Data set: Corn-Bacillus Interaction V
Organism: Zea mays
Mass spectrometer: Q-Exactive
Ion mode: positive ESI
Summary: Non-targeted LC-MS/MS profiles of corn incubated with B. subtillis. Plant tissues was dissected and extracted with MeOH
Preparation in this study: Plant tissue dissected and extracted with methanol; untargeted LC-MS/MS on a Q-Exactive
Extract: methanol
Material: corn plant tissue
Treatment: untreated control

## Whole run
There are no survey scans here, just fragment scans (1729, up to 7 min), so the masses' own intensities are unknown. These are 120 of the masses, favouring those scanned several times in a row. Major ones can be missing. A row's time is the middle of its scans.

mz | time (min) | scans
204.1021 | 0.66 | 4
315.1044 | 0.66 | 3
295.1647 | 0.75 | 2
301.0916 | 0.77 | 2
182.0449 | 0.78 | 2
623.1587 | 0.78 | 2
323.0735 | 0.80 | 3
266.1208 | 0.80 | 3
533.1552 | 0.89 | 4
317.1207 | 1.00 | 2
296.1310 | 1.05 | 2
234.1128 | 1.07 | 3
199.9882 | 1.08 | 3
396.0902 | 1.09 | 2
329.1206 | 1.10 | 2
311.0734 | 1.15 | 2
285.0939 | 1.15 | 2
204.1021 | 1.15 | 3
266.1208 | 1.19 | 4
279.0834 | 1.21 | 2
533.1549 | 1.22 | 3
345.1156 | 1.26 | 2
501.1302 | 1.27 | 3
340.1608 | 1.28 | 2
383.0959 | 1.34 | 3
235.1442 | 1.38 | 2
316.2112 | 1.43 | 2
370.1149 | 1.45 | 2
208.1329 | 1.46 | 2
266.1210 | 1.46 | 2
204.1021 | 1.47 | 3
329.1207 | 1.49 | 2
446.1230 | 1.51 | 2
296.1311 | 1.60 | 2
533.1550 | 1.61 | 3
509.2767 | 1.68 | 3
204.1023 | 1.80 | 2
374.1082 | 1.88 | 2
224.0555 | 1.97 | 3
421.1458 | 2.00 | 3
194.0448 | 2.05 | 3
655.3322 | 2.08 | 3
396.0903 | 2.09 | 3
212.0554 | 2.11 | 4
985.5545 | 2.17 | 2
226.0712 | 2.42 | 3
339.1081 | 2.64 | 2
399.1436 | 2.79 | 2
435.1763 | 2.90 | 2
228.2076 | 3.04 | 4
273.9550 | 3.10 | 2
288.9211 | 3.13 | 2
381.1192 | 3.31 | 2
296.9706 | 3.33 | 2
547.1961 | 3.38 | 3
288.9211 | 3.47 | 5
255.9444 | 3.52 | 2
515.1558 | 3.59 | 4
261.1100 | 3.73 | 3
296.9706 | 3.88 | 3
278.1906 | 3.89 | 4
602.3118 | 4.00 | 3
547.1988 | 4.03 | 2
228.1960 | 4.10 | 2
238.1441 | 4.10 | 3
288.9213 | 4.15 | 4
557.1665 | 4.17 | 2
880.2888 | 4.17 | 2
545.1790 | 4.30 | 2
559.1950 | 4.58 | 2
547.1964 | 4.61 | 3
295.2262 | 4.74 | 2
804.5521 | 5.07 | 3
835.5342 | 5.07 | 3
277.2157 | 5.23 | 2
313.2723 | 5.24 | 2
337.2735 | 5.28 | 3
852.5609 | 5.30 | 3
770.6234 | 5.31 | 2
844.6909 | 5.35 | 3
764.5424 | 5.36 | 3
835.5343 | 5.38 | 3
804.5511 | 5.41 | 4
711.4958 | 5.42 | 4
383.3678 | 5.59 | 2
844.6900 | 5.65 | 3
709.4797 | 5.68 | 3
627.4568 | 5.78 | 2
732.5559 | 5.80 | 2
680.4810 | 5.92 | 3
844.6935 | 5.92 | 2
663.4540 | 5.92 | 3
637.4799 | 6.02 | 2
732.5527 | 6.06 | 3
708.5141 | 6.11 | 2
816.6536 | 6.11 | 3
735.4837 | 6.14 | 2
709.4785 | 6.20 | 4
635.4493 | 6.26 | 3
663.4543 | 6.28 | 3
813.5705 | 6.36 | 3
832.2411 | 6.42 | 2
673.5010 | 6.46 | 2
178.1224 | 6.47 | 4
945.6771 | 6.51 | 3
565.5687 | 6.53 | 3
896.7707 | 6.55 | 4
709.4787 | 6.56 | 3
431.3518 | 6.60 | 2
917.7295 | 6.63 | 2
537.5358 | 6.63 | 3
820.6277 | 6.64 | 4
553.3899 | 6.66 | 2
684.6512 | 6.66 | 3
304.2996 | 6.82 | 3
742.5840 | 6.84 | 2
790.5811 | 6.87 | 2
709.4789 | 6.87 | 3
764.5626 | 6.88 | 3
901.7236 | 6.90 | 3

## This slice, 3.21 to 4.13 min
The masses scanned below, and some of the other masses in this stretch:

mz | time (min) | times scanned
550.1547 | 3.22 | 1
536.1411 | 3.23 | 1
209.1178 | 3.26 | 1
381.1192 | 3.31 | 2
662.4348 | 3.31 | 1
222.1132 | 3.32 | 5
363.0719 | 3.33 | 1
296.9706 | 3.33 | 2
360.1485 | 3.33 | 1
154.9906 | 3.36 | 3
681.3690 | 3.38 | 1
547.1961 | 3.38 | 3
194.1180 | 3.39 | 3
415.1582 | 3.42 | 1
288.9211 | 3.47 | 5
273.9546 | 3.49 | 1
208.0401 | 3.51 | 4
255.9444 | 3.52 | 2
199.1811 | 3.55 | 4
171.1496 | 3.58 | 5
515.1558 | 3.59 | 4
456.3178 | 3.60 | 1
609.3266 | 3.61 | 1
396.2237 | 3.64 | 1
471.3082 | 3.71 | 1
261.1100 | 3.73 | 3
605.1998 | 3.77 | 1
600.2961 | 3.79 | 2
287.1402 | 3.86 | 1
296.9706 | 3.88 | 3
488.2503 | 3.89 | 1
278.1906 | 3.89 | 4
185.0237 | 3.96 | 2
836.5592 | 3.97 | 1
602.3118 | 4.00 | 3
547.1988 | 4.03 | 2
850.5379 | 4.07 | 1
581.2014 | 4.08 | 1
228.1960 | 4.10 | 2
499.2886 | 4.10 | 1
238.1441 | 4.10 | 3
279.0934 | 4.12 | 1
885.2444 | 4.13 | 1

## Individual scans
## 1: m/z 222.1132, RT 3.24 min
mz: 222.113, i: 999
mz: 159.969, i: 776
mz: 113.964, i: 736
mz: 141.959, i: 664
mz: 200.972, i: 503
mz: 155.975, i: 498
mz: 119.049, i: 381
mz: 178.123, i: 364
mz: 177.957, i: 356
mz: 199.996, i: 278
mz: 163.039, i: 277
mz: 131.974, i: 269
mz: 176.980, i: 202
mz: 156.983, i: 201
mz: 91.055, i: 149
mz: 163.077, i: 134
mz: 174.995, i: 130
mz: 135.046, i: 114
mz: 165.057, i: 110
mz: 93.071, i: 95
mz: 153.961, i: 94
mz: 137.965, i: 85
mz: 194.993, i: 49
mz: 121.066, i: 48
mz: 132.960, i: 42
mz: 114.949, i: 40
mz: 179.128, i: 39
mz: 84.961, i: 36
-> Composition C12H16NO3+; not identified further. A better scan would help confirm this. Much of the strong signal is not assigned to this ion.

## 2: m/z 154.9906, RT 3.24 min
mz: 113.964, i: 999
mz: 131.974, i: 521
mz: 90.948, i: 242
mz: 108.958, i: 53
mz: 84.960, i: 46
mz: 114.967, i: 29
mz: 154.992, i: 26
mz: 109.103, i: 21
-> Likely inorganic or metal-containing ion. Confidence 0.80.

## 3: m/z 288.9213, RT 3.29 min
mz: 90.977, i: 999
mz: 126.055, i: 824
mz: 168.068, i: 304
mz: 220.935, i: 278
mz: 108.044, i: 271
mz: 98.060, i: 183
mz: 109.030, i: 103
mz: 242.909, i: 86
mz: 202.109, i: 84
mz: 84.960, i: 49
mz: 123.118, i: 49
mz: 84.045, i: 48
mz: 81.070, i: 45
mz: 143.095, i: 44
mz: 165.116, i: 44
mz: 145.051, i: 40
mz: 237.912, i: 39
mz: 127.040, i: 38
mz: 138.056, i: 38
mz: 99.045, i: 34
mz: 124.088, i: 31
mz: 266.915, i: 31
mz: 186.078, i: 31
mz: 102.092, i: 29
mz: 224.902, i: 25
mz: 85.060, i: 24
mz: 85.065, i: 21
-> Likely inorganic or metal-containing ion. A better scan would help confirm this. Confidence 0.78.

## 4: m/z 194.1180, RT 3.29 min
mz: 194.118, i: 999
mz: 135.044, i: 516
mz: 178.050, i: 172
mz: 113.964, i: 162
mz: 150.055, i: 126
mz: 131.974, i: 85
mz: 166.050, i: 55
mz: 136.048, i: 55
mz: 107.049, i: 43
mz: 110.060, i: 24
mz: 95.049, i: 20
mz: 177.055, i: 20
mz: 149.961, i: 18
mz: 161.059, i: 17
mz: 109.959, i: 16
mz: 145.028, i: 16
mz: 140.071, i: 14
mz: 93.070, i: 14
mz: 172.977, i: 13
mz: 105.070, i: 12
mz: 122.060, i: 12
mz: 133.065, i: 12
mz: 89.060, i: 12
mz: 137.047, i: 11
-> Likely formula C11H15NO2 ([M+H]+, ion C11H16NO2+). Confidence 0.74.
Peaks:
m/z 194.118 C11H16NO2+ precursor
m/z 150.055 C8H8NO2+ (C3H8 lost)
m/z 135.044 C8H7O2+ (C3H9N lost)
m/z 110.060 C6H8NO+ (C5H8O lost)
m/z 107.049 C7H7O+ (C4H9NO lost)

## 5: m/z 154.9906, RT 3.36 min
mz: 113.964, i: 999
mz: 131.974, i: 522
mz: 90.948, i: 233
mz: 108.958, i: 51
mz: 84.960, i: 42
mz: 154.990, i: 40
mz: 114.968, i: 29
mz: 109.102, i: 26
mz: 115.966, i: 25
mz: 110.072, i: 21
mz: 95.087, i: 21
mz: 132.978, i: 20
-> Likely inorganic or metal-containing ion. Confidence 0.80.

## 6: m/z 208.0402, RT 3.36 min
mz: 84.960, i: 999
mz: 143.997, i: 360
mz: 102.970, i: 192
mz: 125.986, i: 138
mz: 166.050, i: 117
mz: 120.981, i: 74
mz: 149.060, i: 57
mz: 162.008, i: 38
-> Likely calcium adduct ion: CaC7H10N3O2+. Confidence 0.80.

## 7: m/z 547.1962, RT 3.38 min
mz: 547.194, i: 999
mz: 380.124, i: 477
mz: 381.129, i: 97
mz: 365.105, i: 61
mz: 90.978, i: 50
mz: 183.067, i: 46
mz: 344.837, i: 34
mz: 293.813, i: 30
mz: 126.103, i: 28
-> Composition C31H31O9+; not identified further. A better scan would help confirm this.

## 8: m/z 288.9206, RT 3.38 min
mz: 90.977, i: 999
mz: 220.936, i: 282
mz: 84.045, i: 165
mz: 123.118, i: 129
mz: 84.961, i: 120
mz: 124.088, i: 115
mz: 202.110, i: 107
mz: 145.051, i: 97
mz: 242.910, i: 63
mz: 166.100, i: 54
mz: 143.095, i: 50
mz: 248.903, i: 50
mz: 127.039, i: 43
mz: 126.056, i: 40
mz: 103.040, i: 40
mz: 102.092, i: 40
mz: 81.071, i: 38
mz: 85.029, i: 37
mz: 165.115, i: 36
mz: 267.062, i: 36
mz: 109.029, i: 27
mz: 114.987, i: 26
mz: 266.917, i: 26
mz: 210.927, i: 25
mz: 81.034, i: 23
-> Likely inorganic or metal-containing ion. A better scan would help confirm this. Confidence 0.73.

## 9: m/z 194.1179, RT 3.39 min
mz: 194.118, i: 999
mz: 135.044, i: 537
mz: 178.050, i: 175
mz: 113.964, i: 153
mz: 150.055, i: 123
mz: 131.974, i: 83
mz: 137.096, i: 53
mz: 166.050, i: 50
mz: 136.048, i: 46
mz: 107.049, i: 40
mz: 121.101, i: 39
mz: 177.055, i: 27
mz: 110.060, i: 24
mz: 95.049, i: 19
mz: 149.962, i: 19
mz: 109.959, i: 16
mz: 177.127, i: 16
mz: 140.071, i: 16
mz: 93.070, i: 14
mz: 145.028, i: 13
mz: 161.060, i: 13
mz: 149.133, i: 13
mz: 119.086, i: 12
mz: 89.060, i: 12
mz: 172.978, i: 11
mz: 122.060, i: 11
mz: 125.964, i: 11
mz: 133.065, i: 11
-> Likely formula C11H15NO2 ([M+H]+, ion C11H16NO2+). Confidence 0.73.
Peaks:
m/z 194.118 C11H16NO2+ precursor
m/z 150.055 C8H8NO2+ (C3H8 lost)
m/z 137.096 C9H13O+ (C2H3NO lost)
m/z 135.044 C8H7O2+ (C3H9N lost)
m/z 121.101 C9H13+ (C2H3NO2 lost)
m/z 110.060 C6H8NO+ (C5H8O lost)
m/z 107.049 C7H7O+ (C4H9NO lost)

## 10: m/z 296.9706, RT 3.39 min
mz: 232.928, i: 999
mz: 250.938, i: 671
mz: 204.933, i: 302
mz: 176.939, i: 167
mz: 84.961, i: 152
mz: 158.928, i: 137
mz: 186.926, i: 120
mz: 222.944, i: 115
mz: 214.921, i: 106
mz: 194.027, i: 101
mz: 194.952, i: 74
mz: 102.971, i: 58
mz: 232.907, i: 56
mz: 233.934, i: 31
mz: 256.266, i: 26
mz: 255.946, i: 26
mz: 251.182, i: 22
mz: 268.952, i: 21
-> Likely inorganic or metal-containing ion. Confidence 0.80.

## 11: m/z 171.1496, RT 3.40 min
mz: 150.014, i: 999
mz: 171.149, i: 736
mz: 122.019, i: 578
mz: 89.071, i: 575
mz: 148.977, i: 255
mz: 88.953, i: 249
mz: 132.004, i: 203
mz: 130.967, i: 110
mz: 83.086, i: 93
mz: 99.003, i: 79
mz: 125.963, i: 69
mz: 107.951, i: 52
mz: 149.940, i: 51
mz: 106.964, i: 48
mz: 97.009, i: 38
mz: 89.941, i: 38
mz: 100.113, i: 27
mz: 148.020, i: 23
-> Best ion formula, uncertain: C9H19N2O+. The call may need more than this one scan. Much of the strong signal is not assigned to this ion.

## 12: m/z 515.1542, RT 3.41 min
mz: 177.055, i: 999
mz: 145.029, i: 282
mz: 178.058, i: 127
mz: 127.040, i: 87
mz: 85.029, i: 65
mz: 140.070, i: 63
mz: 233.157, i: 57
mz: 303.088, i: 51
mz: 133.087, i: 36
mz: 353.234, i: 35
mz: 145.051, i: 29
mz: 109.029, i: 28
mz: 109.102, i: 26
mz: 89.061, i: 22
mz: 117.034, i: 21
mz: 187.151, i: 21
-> Best ion formula, uncertain: C26H27O11+. A better scan would help confirm this. Confidence 0.61.
Peaks:
m/z 177.055 C10H9O3+
m/z 145.029 C9H5O2+
m/z 85.029 C4H5O2+

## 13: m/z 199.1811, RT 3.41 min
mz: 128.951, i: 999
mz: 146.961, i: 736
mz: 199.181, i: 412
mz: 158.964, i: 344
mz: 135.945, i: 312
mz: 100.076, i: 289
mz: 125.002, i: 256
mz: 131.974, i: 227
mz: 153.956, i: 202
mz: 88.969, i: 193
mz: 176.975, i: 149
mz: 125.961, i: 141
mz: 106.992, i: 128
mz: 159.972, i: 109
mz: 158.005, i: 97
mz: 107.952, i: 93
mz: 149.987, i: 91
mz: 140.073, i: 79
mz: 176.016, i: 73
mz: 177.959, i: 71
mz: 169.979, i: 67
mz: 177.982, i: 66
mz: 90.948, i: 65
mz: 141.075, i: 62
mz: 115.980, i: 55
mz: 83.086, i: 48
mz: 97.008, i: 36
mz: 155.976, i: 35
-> Best ion formula, uncertain: C11H23N2O+. The call may need more than this one scan. Much of the strong signal is not assigned to this ion.

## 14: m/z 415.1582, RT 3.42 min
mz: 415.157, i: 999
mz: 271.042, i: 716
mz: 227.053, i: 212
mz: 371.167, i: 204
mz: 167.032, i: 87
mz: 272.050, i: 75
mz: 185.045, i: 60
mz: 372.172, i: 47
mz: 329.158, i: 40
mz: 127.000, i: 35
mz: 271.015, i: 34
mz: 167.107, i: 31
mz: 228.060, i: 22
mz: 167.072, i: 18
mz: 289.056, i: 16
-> Likely formula C17H28O10 ([M+Na]+, ion C17H28NaO10+). Confidence 0.94.
Peaks:
m/z 415.157 C17H28NaO10+ precursor
m/z 371.167 C16H28NaO8+ (CO2 lost)
m/z 329.158 C14H26NaO7+ (C3H2O3 lost)
m/z 271.042 C9H12NaO8+
m/z 227.053 C8H12NaO6+
m/z 185.045 C8H9O5+
m/z 167.107 C10H15O2+
m/z 167.032 C6H8NaO4+
m/z 127.000 C3H4NaO4+
Candidates for C17H28O10 [M+Na]+, with the chance of each:
CCCCCCCC(=O)OC1OC(COC(=O)CC(=O)O)C(O)C(O)C1O (in silico), p=0.19
none of these, p=0.81

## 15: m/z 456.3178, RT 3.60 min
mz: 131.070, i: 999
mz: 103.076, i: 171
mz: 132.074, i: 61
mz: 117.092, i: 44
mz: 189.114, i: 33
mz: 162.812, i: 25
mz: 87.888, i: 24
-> Likely formula C21H42O9 ([M+NH4]+, ion C21H46NO9+). Confidence 0.97. Likely class: Organooxygen compounds.
Peaks:
m/z 131.070 C6H11O3+
m/z 117.092 C6H13O2+
m/z 103.076 C5H11O2+
Candidates for C21H42O9 [M+NH4]+, with the chance of each:
CC(O)COC(C)COC(C)COC(C)COC(C)COC(C)COC(C)C(=O)O (in silico), p=0.19
CC(O)COC(C)COC(C)COC(C)COC(C)COC(C)COCCC(=O)O, p=0.08
none of these, p=0.73

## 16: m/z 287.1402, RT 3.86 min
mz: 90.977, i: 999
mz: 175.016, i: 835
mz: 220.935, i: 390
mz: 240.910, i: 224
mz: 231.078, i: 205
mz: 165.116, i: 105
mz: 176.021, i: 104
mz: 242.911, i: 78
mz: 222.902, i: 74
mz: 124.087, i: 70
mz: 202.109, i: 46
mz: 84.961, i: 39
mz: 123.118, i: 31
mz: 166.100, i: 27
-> Neutral losses: C4H8 to 231.078. Small ions: 124.087 C6H10N3+. Formula: undetermined. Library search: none.

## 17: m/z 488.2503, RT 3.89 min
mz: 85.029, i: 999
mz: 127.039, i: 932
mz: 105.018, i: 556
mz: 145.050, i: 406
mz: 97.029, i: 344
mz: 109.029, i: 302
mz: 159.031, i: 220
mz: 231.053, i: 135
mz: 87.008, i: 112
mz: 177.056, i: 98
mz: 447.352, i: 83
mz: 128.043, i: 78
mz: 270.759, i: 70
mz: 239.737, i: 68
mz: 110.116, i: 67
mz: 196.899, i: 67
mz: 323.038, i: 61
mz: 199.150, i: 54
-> Composition C23H38NO10+; not identified further. Confidence 0.96.
Peaks:
m/z 231.053 C12H9NO4+•
m/z 159.031 C9H5NO2+•
m/z 145.050 C6H9O4+
m/z 127.039 C6H7O3+
m/z 109.029 C6H5O2+
m/z 105.018 C3H5O4+
m/z 97.029 C5H5O2+
m/z 87.008 C3H3O3+
m/z 85.029 C4H5O2+

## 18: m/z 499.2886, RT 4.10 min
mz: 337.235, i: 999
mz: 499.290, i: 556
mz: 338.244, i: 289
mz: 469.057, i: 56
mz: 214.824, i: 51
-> Best ion formula, uncertain: C24H44NaO9+. Confidence 0.84.
Peaks:
m/z 499.290 C24H44NaO9+ precursor
m/z 337.235 C18H34NaO4+

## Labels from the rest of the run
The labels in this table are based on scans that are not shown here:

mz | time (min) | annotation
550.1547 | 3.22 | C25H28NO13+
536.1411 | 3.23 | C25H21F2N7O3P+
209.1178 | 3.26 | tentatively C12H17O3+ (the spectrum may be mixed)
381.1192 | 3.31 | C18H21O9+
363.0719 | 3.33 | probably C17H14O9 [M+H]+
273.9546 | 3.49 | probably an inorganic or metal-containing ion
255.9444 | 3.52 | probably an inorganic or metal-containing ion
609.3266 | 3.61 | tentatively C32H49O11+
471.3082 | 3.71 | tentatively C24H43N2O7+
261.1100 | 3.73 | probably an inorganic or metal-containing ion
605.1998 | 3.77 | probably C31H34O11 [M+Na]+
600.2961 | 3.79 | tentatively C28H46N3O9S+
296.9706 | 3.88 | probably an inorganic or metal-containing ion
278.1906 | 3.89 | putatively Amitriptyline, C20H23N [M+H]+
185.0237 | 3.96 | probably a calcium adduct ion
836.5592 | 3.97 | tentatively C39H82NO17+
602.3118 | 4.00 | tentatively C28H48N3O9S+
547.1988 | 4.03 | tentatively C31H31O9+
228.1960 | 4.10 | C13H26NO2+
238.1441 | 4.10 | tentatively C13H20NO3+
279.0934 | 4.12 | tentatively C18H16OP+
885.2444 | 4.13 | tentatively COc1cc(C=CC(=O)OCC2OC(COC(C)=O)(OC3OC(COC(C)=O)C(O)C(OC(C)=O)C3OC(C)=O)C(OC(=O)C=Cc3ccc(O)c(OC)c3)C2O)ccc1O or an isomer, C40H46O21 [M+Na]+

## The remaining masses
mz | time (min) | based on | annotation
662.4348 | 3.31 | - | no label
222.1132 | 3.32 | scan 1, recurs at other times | probably C12H16NO3+ (the spectrum may be mixed) (perhaps background, or a peak's tail)
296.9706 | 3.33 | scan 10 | probably an inorganic or metal-containing ion
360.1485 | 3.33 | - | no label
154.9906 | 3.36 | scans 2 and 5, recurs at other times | probably an inorganic or metal-containing ion (perhaps background, or a peak's tail)
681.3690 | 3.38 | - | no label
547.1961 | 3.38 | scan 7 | probably C31H31O9+
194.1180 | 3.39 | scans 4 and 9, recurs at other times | probably C11H15NO2 [M+H]+ (perhaps background, or a peak's tail)
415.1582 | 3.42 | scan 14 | probably C17H28O10 [M+Na]+
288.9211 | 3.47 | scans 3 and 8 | probably an inorganic or metal-containing ion
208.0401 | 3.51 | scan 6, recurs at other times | probably a calcium adduct ion (perhaps background, or a peak's tail)
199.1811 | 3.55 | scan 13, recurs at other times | tentatively C11H23N2O+ (the spectrum may be mixed) (perhaps background, or a peak's tail)
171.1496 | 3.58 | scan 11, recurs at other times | tentatively C9H19N2O+ (the spectrum may be mixed) (perhaps background, or a peak's tail)
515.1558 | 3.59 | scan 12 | tentatively C26H27O11+
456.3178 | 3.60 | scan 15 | probably C21H42O9 [M+NH4]+
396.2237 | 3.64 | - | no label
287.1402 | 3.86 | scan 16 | no label
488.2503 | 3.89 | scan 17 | C23H38NO10+
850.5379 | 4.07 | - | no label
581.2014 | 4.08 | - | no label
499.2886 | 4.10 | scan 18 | tentatively C24H44NaO9+